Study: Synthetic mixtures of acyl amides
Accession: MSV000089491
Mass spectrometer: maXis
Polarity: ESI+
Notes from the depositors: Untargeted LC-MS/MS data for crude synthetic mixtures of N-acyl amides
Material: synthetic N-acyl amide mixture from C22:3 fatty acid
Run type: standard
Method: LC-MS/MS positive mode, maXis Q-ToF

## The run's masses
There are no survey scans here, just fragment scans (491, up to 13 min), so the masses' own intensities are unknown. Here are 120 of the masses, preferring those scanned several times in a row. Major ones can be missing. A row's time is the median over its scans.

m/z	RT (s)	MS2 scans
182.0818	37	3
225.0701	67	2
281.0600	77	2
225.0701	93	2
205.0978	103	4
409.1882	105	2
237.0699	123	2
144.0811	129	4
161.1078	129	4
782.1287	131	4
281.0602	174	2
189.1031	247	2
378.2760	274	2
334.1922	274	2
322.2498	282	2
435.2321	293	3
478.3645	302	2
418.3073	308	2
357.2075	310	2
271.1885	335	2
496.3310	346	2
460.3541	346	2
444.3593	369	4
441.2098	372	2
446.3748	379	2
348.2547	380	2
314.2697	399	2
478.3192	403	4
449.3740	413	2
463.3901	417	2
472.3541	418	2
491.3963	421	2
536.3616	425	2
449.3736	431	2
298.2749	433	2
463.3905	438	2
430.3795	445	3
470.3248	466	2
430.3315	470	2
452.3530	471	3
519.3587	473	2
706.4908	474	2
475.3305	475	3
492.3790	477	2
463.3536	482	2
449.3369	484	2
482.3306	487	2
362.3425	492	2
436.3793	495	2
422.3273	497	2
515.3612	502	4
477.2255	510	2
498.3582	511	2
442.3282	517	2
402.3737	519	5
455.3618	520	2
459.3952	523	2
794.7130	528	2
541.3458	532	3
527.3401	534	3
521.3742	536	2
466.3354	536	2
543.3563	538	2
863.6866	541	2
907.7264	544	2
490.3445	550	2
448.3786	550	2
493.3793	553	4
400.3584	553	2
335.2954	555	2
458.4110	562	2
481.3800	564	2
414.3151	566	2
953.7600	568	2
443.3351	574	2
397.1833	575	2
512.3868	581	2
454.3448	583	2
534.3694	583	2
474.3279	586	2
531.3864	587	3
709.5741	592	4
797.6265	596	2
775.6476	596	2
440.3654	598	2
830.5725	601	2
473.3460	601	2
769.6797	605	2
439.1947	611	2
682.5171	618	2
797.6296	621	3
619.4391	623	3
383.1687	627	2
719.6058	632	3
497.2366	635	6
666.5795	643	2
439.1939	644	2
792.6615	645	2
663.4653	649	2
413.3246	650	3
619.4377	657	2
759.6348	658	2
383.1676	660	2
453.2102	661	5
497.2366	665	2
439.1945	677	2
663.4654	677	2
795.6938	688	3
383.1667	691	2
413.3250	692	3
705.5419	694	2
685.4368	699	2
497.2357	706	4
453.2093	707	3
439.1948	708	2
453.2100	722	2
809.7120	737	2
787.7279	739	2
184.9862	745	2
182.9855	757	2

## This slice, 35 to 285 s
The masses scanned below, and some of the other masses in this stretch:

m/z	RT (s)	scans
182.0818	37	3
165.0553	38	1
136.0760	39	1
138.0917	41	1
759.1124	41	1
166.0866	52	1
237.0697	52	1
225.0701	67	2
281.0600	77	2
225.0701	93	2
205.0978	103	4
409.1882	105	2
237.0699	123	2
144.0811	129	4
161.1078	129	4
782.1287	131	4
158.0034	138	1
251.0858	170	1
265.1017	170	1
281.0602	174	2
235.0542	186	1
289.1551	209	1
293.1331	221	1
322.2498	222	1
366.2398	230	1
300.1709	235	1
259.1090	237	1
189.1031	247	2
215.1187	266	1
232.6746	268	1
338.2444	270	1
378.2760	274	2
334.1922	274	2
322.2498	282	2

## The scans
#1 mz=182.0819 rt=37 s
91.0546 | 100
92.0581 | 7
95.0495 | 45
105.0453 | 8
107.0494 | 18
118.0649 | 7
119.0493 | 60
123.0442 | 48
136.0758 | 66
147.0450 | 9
[M+H]+, C9H11NO3, NC(Cc1ccc(O)cc1)C(=O)O, Tyrosine [level 2]. (Organic acids and derivatives / Carboxylic acids and derivatives).
Fragment ions:
  147.0450 C9H7O2+ loss of H2O + NH3
  136.0758 C8H10NO+ tyrosine immonium
  123.0442 C7H7O2+ loss of C2H5NO
  119.0493 C8H7O+ loss of CH5NO2
  118.0649 C8H8N+ loss of CH2O2 + H2O
  107.0494 C7H7O+ hydroxybenzyl
  95.0495 C6H7O+ loss of C3H5NO2
  91.0546 C7H7+ benzyl/tropylium

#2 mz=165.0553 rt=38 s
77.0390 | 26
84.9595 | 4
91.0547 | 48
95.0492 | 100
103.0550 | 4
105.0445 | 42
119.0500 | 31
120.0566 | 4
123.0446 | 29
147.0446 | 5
Composition C9H9O3+; not identified further. Confidence 1.00.
Fragment ions:
  147.0446 C9H7O2+ loss of H2O
  123.0446 C7H7O2+ loss of C2H2O
  119.0500 C8H7O+ loss of CH2O2
  103.0550 C8H7+ loss of CH2O3
  95.0492 C6H7O+ loss of C3H2O2
  91.0547 C7H7+ loss of C2H2O3
  77.0390 C6H5+ loss of C3H4O3

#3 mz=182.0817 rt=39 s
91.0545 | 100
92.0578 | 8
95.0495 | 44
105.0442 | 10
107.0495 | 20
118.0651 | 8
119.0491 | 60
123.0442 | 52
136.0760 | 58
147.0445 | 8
[M+H]+, C9H11NO3, C(=O)(O)C(N)Cc1ccc(O)cc1, Tyrosine [level 2]. Belongs to Organic acids and derivatives > Carboxylic acids and derivatives.
Fragment ions:
  147.0445 C9H7O2+ loss of H2O + NH3
  136.0760 C8H10NO+ tyrosine immonium
  123.0442 C7H7O2+ loss of C2H5NO
  119.0491 C8H7O+ loss of CH5NO2
  118.0651 C8H8N+ loss of CH2O2 + H2O
  107.0495 C7H7O+ hydroxybenzyl
  95.0495 C6H7O+ loss of C3H5NO2
  91.0545 C7H7+ benzyl/tropylium

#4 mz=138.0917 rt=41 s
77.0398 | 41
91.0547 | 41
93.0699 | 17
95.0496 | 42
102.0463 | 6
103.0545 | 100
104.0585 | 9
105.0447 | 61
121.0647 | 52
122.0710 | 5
Composition C8H12NO+; not identified further. Confidence 1.00. Class: Benzene and substituted derivatives.
Fragment ions:
  121.0647 C8H9O+ loss of NH3
  103.0545 C8H7+ loss of H2O + NH3
  95.0496 C6H7O+ loss of C2H5N
  93.0699 C7H9+ loss of CH3NO
  91.0547 C7H7+ loss of CH5NO

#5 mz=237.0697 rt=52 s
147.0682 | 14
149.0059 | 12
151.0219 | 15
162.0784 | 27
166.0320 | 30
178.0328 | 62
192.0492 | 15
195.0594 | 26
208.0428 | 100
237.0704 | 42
Likely formula C11H12N2O2S ([M+H]+, ion C11H13N2O2S+). Confidence 0.92.
Fragment ions:
  237.0704 C11H13N2O2S+ precursor
  208.0428 C10H10NO2S+ loss of CH3N
  195.0594 C9H11N2OS+ loss of C2H2O
  178.0328 C9H8NOS+ loss of C2H5NO
  166.0320 C8H8NOS+ loss of C3H5NO
  162.0784 C9H10N2O+•
  151.0219 C8H7OS+ loss of C3H6N2O
  149.0059 C8H5OS+ loss of C3H8N2O
  147.0682 C9H9NO+•

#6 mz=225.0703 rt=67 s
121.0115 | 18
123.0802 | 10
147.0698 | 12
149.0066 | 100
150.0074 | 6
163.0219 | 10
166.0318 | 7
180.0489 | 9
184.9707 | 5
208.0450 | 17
Tentative composition C10H13N2O2S+. This spectrum alone may not be enough to confirm it. Confidence 0.69.
Fragment ions:
  180.0489 C9H10NOS+ loss of CH3NO
  166.0318 C8H8NOS+ loss of C2H5NO
  163.0219 C9H7OS+ loss of CH6N2O
  149.0066 C8H5OS+ loss of C2H8N2O
  123.0802 C8H11O+ loss of C2H2N2OS
  121.0115 C7H5S+ loss of C3H8N2O2

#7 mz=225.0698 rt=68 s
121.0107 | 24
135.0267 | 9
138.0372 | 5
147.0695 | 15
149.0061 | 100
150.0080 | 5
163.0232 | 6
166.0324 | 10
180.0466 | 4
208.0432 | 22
Tentative composition C10H13N2O2S+. This ion alone may not settle the call. Confidence 0.74.
Fragment ions:
  208.0432 C10H10NO2S+ loss of NH3
  166.0324 C8H8NOS+ loss of C2H5NO
  149.0061 C8H5OS+ loss of C2H8N2O
  138.0372 C7H8NS+ loss of C3H5NO2
  135.0267 C8H7S+ loss of C2H6N2O2
  121.0107 C7H5S+ loss of C3H8N2O2

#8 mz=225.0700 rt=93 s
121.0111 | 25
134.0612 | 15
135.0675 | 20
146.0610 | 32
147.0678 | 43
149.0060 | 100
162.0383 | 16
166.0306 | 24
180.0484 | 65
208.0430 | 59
Likely formula C10H12N2O2S ([M+H]+, ion C10H13N2O2S+). Confidence 0.93.
Structure candidates for C10H12N2O2S [M+H]+, most likely first:
  NCCc1cc(O)c2c(c1)SCC(=O)N2 (in silico) 0.06
  NCCc1cc(O)c2c(c1)SC(=O)CN2 (in silico) 0.04
  NCCc1ccc(O)c2c1SC(C=O)N2 0.03
  NCCc1ccc(O)c2c1SCC(=O)N2 (in silico) 0.03
  other 0.84
Fragment ions:
  208.0430 C10H10NO2S+ loss of NH3
  180.0484 C9H10NOS+ loss of CH3NO
  162.0383 C9H8NS+ loss of CH5NO2
  149.0060 C8H5OS+ loss of C2H8N2O
  147.0678 C9H9NO+•
  146.0610 C9H8NO+ loss of CH5NOS
  135.0675 C8H9NO+•
  134.0612 C8H8NO+ loss of C2H5NOS
  121.0111 C7H5S+ loss of C3H8N2O2

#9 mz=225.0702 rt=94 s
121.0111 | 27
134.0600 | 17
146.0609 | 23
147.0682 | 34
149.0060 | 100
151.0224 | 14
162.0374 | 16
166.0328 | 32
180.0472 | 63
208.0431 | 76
Likely formula C10H12N2O2S ([M+H]+, ion C10H13N2O2S+). Confidence 0.93.
Structure candidates for C10H12N2O2S [M+H]+, most likely first:
  NCCc1cc(O)c2c(c1)SCC(=O)N2 (in silico) 0.06
  NCCc1cc(O)c2c(c1)SC(=O)CN2 (in silico) 0.04
  NCCc1ccc(O)c2c1SC(C=O)N2 0.03
  NCCc1ccc(O)c2c1SCC(=O)N2 (in silico) 0.03
  other 0.84
Fragment ions:
  208.0431 C10H10NO2S+ loss of NH3
  180.0472 C9H10NOS+ loss of CH3NO
  166.0328 C8H8NOS+ loss of C2H5NO
  162.0374 C9H8NS+ loss of CH5NO2
  151.0224 C8H7OS+ loss of C2H6N2O
  149.0060 C8H5OS+ loss of C2H8N2O
  147.0682 C9H9NO+•
  146.0609 C9H8NO+ loss of CH5NOS
  134.0600 C8H8NO+ loss of C2H5NOS
  121.0111 C7H5S+ loss of C3H8N2O2

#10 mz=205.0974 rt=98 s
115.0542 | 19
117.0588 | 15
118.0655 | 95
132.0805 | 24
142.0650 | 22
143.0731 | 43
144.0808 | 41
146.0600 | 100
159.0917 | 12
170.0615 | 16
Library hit: Tryptophan; C11H12N2O2; [M+H]+; NC(Cc1c[nH]c2ccccc12)C(=O)O. Compound class: Indoles and derivatives.
Fragment ions:
  159.0917 C10H11N2+ tryptophan immonium
  146.0600 C9H8NO+ loss of C2H5NO
  143.0731 C10H9N+•
  142.0650 C10H8N+ loss of CH5NO2
  132.0805 C9H10N+ loss of C2H3NO2
  118.0655 C8H8N+ loss of C3H5NO2
  115.0542 C9H7+ loss of C2H6N2O2

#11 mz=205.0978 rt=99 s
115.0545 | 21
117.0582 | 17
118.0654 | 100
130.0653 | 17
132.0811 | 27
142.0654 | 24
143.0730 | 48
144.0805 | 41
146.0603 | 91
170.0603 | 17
Neutral formula C11H12N2O2 ([M+H]+); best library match Tryptophan, SMILES NC(Cc1c[nH]c2ccccc12)C(=O)O. Class: Organoheterocyclic compounds / Indoles and derivatives.
Fragment ions:
  170.0603 C11H8NO+ loss of H2O + NH3
  146.0603 C9H8NO+ loss of C2H5NO
  143.0730 C10H9N+•
  142.0654 C10H8N+ loss of CH5NO2
  132.0811 C9H10N+ loss of C2H3NO2
  130.0653 C9H8N+ indolylmethyl (quinolinium)
  118.0654 C8H8N+ loss of C3H5NO2
  117.0582 C8H7N+•
  115.0545 C9H7+ loss of C2H6N2O2

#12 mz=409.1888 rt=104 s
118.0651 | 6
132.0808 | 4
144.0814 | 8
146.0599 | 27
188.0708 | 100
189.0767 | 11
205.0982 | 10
Elutes with scan 10, and together they fit one molecule, C11H12N2O2, as [M+H]+ there and [2M+H]+ here. The ion is then C22H25N4O4+.
Fragment ions:
  205.0982 C11H13N2O2+
  188.0708 C11H10NO2+
  146.0599 C9H8NO+
  118.0651 C8H8N+

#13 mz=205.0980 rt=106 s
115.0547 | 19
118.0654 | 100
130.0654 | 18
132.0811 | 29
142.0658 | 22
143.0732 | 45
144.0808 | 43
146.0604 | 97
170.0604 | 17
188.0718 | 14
[M+H]+, C11H12N2O2, c12ccccc1[nH]cc2CC(N)C(=O)O, Tryptophan [level 2]. (Organoheterocyclic compounds / Indoles and derivatives).
Fragment ions:
  188.0718 C11H10NO2+ loss of NH3
  170.0604 C11H8NO+ loss of H2O + NH3
  146.0604 C9H8NO+ loss of C2H5NO
  143.0732 C10H9N+•
  142.0658 C10H8N+ loss of CH5NO2
  132.0811 C9H10N+ loss of C2H3NO2
  130.0654 C9H8N+ indolylmethyl (quinolinium)
  118.0654 C8H8N+ loss of C3H5NO2
  115.0547 C9H7+ loss of C2H6N2O2

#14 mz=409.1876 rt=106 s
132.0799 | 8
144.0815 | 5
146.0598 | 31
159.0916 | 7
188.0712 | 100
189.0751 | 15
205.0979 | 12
Comes out with scan 10, and together they fit one molecule, C11H12N2O2, as [M+H]+ there and [2M+H]+ here. The ion is then C22H25N4O4+.
Fragment ions:
  205.0979 C11H13N2O2+
  188.0712 C11H10NO2+
  159.0916 C10H11N2+
  146.0598 C9H8NO+

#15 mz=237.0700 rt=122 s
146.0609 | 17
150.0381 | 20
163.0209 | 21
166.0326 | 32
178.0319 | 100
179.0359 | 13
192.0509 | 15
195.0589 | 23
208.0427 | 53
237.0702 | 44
Likely formula C11H12N2O2S ([M+H]+, ion C11H13N2O2S+). Confidence 0.92.
Fragment ions:
  237.0702 C11H13N2O2S+ precursor
  208.0427 C10H10NO2S+ loss of CH3N
  195.0589 C9H11N2OS+ loss of C2H2O
  178.0319 C9H8NOS+ loss of C2H5NO
  166.0326 C8H8NOS+ loss of C3H5NO
  163.0209 C9H7OS+ loss of C2H6N2O
  150.0381 C8H8NS+ loss of C3H5NO2
  146.0609 C9H8NO+ loss of C2H5NOS

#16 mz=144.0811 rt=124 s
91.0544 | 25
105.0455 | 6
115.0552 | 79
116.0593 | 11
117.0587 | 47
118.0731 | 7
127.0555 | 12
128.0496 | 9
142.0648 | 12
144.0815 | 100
Composition C10H10N+; not identified further. Confidence 1.00. Class: Indoles and derivatives.
Fragment ions:
  128.0496 C9H6N+ loss of CH4
  115.0552 C9H7+ loss of CH3N
  91.0544 C7H7+ loss of C3H3N

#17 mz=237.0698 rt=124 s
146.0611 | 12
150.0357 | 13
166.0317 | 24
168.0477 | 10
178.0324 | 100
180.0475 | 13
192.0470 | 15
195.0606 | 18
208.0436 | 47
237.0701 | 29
Likely formula C11H12N2O2S ([M+H]+, ion C11H13N2O2S+). Confidence 0.93.
Fragment ions:
  237.0701 C11H13N2O2S+ precursor
  208.0436 C10H10NO2S+ loss of CH3N
  180.0475 C9H10NOS+ loss of C2H3NO
  178.0324 C9H8NOS+ loss of C2H5NO
  168.0477 C8H10NOS+ loss of C3H3NO
  166.0317 C8H8NOS+ loss of C3H5NO
  146.0611 C9H8NO+ loss of C2H5NOS

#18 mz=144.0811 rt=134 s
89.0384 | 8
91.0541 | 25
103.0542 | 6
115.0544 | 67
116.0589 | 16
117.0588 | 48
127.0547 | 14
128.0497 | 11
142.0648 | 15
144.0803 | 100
Composition C10H10N+; not identified further. Confidence 1.00. Class: Indoles and derivatives.
Fragment ions:
  128.0497 C9H6N+ loss of CH4
  127.0547 C10H7+ loss of NH3
  115.0544 C9H7+ loss of CH3N
  103.0542 C8H7+ loss of C2H3N
  91.0541 C7H7+ loss of C3H3N
  89.0384 C7H5+ loss of C3H5N

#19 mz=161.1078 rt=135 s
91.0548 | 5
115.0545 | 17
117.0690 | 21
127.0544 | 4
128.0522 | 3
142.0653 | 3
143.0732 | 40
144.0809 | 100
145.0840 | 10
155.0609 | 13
[M+H]+ of C10H12N2, probably Tryptamine, NCCc1c[nH]c2ccccc12. Confidence 0.83. Class: Indoles and derivatives.
Structure candidates for C10H12N2 [M+H]+, most likely first:
  Tryptamine, NCCc1c[nH]c2ccccc12 0.83
  other 0.17
Fragment ions:
  143.0732 C10H9N+•
  115.0545 C9H7+ loss of CH6N2
  91.0548 C7H7+ loss of C3H6N2

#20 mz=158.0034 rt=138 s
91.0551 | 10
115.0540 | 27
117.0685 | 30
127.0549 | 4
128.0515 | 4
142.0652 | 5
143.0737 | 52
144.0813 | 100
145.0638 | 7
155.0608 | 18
No confident match or formula.

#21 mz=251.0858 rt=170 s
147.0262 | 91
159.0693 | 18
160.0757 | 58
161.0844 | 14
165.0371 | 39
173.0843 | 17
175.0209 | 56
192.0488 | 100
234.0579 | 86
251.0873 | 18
Best formula C12H14N2O2S as [M+H]+; not identified further.
Fragment ions:
  251.0873 C12H15N2O2S+ precursor
  234.0579 C12H12NO2S+ loss of NH3
  192.0488 C10H10NOS+ loss of C2H5NO
  175.0209 C10H7OS+ loss of C2H8N2O
  173.0843 C11H11NO+•
  165.0371 C9H9OS+ loss of C3H6N2O
  161.0844 C10H11NO+•
  160.0757 C10H10NO+ loss of C2H5NOS
  147.0262 C9H7S+ loss of C3H8N2O2

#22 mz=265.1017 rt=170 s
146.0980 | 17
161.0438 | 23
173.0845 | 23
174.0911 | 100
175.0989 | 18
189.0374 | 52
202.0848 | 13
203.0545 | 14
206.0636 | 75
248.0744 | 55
Candidate ion formulas, none certain: C13H17N2O2S+, score 0.86. The first would be C13H16N2O2S as [M+H]+. Under C13H17N2O2S+: assigned product ions: 248.0744 C13H14NO2S+, 206.0636 C11H12NOS+, 189.0374 C11H9OS+, 174.0911 C11H12NO+. Precursor loses NH3 to 248.0744.

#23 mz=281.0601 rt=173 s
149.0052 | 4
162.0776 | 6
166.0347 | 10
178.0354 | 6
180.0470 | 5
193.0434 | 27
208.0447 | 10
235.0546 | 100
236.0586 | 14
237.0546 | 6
Likely formula C12H12N2O4S ([M+H]+, ion C12H13N2O4S+). Confidence 0.91.
Fragment ions:
  235.0546 C11H11N2O2S+ loss of CH2O2
  193.0434 C9H9N2OS+ loss of C3H4O3
  149.0052 C8H5OS+ loss of C4H8N2O3

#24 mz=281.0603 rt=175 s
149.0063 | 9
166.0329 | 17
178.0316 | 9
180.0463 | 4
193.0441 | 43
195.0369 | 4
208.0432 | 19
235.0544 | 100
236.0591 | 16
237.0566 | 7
Likely formula C12H12N2O4S ([M+H]+, ion C12H13N2O4S+). Confidence 0.91.
Fragment ions:
  235.0544 C11H11N2O2S+ loss of CH2O2
  208.0432 C10H10NO2S+ loss of C2H3NO2
  193.0441 C9H9N2OS+ loss of C3H4O3
  178.0316 C9H8NOS+ loss of C3H5NO3
  166.0329 C8H8NOS+ loss of C4H5NO3
  149.0063 C8H5OS+ loss of C4H8N2O3

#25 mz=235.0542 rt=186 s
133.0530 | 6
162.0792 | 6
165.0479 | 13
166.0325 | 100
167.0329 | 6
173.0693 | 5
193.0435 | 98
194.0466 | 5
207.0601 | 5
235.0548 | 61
Composition C11H11N2O2S+; not identified further. Confidence 0.96.
Fragment ions:
  235.0548 C11H11N2O2S+ precursor
  207.0601 C10H11N2OS+ loss of CO
  193.0435 C9H9N2OS+ loss of C2H2O
  166.0325 C8H8NOS+ loss of C3H3NO
  165.0479 C8H9N2S+ loss of C3H2O2

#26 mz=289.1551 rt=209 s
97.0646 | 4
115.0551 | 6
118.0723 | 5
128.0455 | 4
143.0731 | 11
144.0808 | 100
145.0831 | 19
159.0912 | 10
Likely formula C16H20N2O3 ([M+H]+, ion C16H21N2O3+). Confidence 0.86. Class: Indoles and derivatives.
Fragment ions:
  159.0912 C10H11N2+ loss of C6H10O3
  143.0731 C10H9N+•
  115.0551 C9H7+ loss of C7H14N2O3
  97.0646 C6H9O+ loss of C10H12N2O2

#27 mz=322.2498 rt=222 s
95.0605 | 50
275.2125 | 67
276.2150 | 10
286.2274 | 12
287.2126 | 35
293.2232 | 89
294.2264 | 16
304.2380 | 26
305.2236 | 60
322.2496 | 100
Likely formula C18H31N3O2 ([M+H]+, ion C18H32N3O2+). Confidence 0.88.
Structure candidates for C18H31N3O2 [M+H]+, most likely first:
  O=C(O)CCCCCCCCCCCC1NCCc2[nH]cnc21 (in silico) 0.16
  other 0.84
Fragment ions:
  322.2496 C18H32N3O2+ precursor
  305.2236 C18H29N2O2+ loss of NH3
  304.2380 C18H30N3O+ loss of H2O
  293.2232 C17H29N2O2+ loss of CH3N
  287.2126 C18H27N2O+ loss of H2O + NH3
  286.2274 C18H28N3+ loss of 2 H2O
  275.2125 C17H27N2O+ loss of CH5NO
  95.0605 C5H7N2+

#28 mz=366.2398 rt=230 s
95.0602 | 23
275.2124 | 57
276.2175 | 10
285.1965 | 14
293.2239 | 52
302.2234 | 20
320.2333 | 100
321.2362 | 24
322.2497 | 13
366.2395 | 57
Likely formula C19H31N3O4 ([M+H]+, ion C19H32N3O4+). Confidence 0.92. Class: Carboxylic acids and derivatives.
Fragment ions:
  366.2395 C19H32N3O4+ precursor
  322.2497 C18H32N3O2+ loss of CO2
  320.2333 C18H30N3O2+ loss of CH2O2
  302.2234 C18H28N3O+ loss of CH2O2 + H2O
  293.2239 C17H29N2O2+ loss of C2H3NO2
  285.1965 C18H25N2O+
  275.2124 C17H27N2O+ loss of C2H5NO3
  95.0602 C5H7N2+

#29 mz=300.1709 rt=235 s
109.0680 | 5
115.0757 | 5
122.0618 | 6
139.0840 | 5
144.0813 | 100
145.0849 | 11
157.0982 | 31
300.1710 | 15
Likely formula C17H21N3O2 ([M+H]+, ion C17H22N3O2+). Confidence 0.72.
Fragment ions:
  300.1710 C17H22N3O2+ precursor
  157.0982 C7H13N2O2+ loss of C10H9N
  115.0757 C6H11O2+ loss of C11H11N3

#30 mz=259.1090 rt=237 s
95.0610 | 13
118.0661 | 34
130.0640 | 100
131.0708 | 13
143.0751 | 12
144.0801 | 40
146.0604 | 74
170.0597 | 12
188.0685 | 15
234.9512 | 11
Likely formula C14H14N2O3 ([M+H]+, ion C14H15N2O3+). Confidence 0.95.
Fragment ions:
  170.0597 C11H8NO+ loss of C3H7NO2
  146.0604 C9H8NO+ loss of C5H7NO2
  131.0708 C6H11O3+ loss of C8H4N2
  118.0661 C8H8N+ loss of C6H7NO3
  95.0610 C5H7N2+ loss of C9H8O3

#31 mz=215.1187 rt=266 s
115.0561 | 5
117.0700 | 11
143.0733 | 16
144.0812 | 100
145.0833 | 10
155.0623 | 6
Likely formula C13H14N2O ([M+H]+, ion C13H15N2O+). Confidence 0.98. Class: Indoles and derivatives.
Structure candidates for C13H14N2O [M+H]+, most likely first:
  C3 1 N-Acyl Tryptamine, C=CC(=O)NCCc1c[nH]c2ccccc12 0.13
  other 0.87
Fragment ions:
  143.0733 C10H9N+•
  117.0700 C9H9+ loss of C4H6N2O

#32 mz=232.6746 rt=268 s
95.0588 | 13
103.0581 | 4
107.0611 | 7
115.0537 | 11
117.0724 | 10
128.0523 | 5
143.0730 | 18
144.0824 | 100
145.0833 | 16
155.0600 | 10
Not annotated.

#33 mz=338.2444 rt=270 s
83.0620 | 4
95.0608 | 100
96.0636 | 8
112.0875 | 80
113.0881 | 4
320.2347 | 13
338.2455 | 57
Likely formula C18H31N3O3 ([M+H]+, ion C18H32N3O3+). Confidence 0.98. Class: Fatty Acyls.
Structure candidates for C18H31N3O3 [M+H]+, most likely first:
  O=C(O)CCCCCCCCCCCC(=O)NCCc1cnc[nH]1 (in silico) 0.18
  His-C12:0, CCCCCCCCCCCC(=O)NC(Cc1ncc[nH]1)C(=O)O 0.04
  other 0.78
Fragment ions:
  338.2455 C18H32N3O3+ precursor
  320.2347 C18H30N3O2+ loss of H2O
  112.0875 C5H10N3+
  95.0608 C5H7N2+

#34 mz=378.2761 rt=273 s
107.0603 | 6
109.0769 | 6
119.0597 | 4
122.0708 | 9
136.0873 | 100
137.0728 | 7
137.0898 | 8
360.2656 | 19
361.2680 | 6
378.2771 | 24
Best formula C21H35N3O3 as [M+H]+; not identified further.
Fragment ions:
  378.2771 C21H36N3O3+ precursor
  360.2656 C21H34N3O2+ loss of H2O
  136.0873 C7H10N3+
  122.0708 C6H8N3+
  109.0769 C6H9N2+
  107.0603 C6H7N2+

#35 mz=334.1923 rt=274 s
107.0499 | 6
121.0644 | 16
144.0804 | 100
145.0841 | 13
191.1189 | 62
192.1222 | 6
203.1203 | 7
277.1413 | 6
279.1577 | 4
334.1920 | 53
Tentative composition C21H24N3O+. Confidence 0.86.
Fragment ions:
  334.1920 C21H24N3O+ precursor
  191.1189 C11H15N2O+ loss of C10H9N
  121.0644 C8H9O+
  107.0499 C7H7O+

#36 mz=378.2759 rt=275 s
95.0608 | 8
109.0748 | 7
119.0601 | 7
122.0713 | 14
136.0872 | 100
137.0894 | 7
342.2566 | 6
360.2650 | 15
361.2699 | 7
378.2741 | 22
Ion C21H36N3O3+; neutral C21H35N3O3, RDBE 6; structure open.
Fragment ions:
  378.2741 C21H36N3O3+ precursor
  360.2650 C21H34N3O2+ loss of H2O
  342.2566 C21H32N3O+ loss of 2 H2O
  136.0872 C7H10N3+
  122.0713 C6H8N3+
  119.0601 C7H7N2+
  95.0608 C5H7N2+

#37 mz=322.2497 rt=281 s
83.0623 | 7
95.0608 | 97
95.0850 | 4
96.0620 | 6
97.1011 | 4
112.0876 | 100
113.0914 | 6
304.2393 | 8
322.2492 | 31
Likely formula C18H31N3O2 ([M+H]+, ion C18H32N3O2+). Confidence 0.82. Class: Fatty Acyls.
Fragment ions:
  322.2492 C18H32N3O2+ precursor
  304.2393 C18H30N3O+ loss of H2O
  112.0876 C5H10N3+
  95.0608 C5H7N2+

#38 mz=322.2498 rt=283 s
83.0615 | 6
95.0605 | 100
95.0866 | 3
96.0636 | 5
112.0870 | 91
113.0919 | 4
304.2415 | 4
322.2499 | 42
Likely formula C18H31N3O2 ([M+H]+, ion C18H32N3O2+). Confidence 0.82. Class: Fatty Acyls.
Fragment ions:
  322.2499 C18H32N3O2+ precursor
  112.0870 C5H10N3+
  95.0605 C5H7N2+
  83.0615 C4H7N2+

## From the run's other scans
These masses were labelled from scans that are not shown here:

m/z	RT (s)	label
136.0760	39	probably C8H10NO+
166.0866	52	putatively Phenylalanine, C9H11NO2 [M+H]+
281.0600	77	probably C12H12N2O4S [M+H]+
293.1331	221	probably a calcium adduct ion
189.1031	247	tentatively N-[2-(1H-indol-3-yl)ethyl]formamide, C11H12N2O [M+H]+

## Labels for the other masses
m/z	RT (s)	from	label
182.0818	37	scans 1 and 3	putatively Tyrosine, C9H11NO3 [M+H]+
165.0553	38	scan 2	C9H9O3+
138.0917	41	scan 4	C8H12NO+
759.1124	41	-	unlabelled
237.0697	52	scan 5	probably C11H12N2O2S [M+H]+
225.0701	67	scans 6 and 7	tentatively C10H13N2O2S+
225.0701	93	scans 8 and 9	probably C10H12N2O2S [M+H]+
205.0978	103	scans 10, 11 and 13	putatively Tryptophan, C11H12N2O2 [M+H]+
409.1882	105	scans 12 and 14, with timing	probably [2M+H]+ of the molecule that gives 205.0978 (putatively Tryptophan)
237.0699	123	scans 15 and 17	probably C11H12N2O2S [M+H]+
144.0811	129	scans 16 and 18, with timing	probably [M+H-NH3]+ of the molecule that gives 161.1078 (likely Tryptamine)
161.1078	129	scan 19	likely Tryptamine, C10H12N2 [M+H]+
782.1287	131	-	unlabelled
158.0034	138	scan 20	unlabelled
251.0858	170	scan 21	probably C12H14N2O2S [M+H]+
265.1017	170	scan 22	unlabelled
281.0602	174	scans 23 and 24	probably C12H12N2O4S [M+H]+
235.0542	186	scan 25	C11H11N2O2S+
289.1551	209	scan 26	probably C16H20N2O3 [M+H]+
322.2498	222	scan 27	probably C18H31N3O2 [M+H]+
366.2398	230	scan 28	probably C19H31N3O4 [M+H]+
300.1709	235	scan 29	probably C17H21N3O2 [M+H]+
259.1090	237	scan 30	probably C14H14N2O3 [M+H]+
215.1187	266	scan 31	probably C13H14N2O [M+H]+
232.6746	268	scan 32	unlabelled
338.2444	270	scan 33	probably C18H31N3O3 [M+H]+
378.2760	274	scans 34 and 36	probably C21H35N3O3 [M+H]+
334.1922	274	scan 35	tentatively C21H24N3O+
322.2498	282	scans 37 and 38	probably C18H31N3O2 [M+H]+

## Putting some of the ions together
- At 103 s, 2 masses probably come from one molecule, putatively Tryptophan (C11H12N2O2): 205.0978 [M+H]+ and 409.1882 [2M+H]+.
- At 129 s, 2 masses probably come from one molecule, likely Tryptamine (C10H12N2): 161.1078 [M+H]+ and 144.0811 [M+H-NH3]+.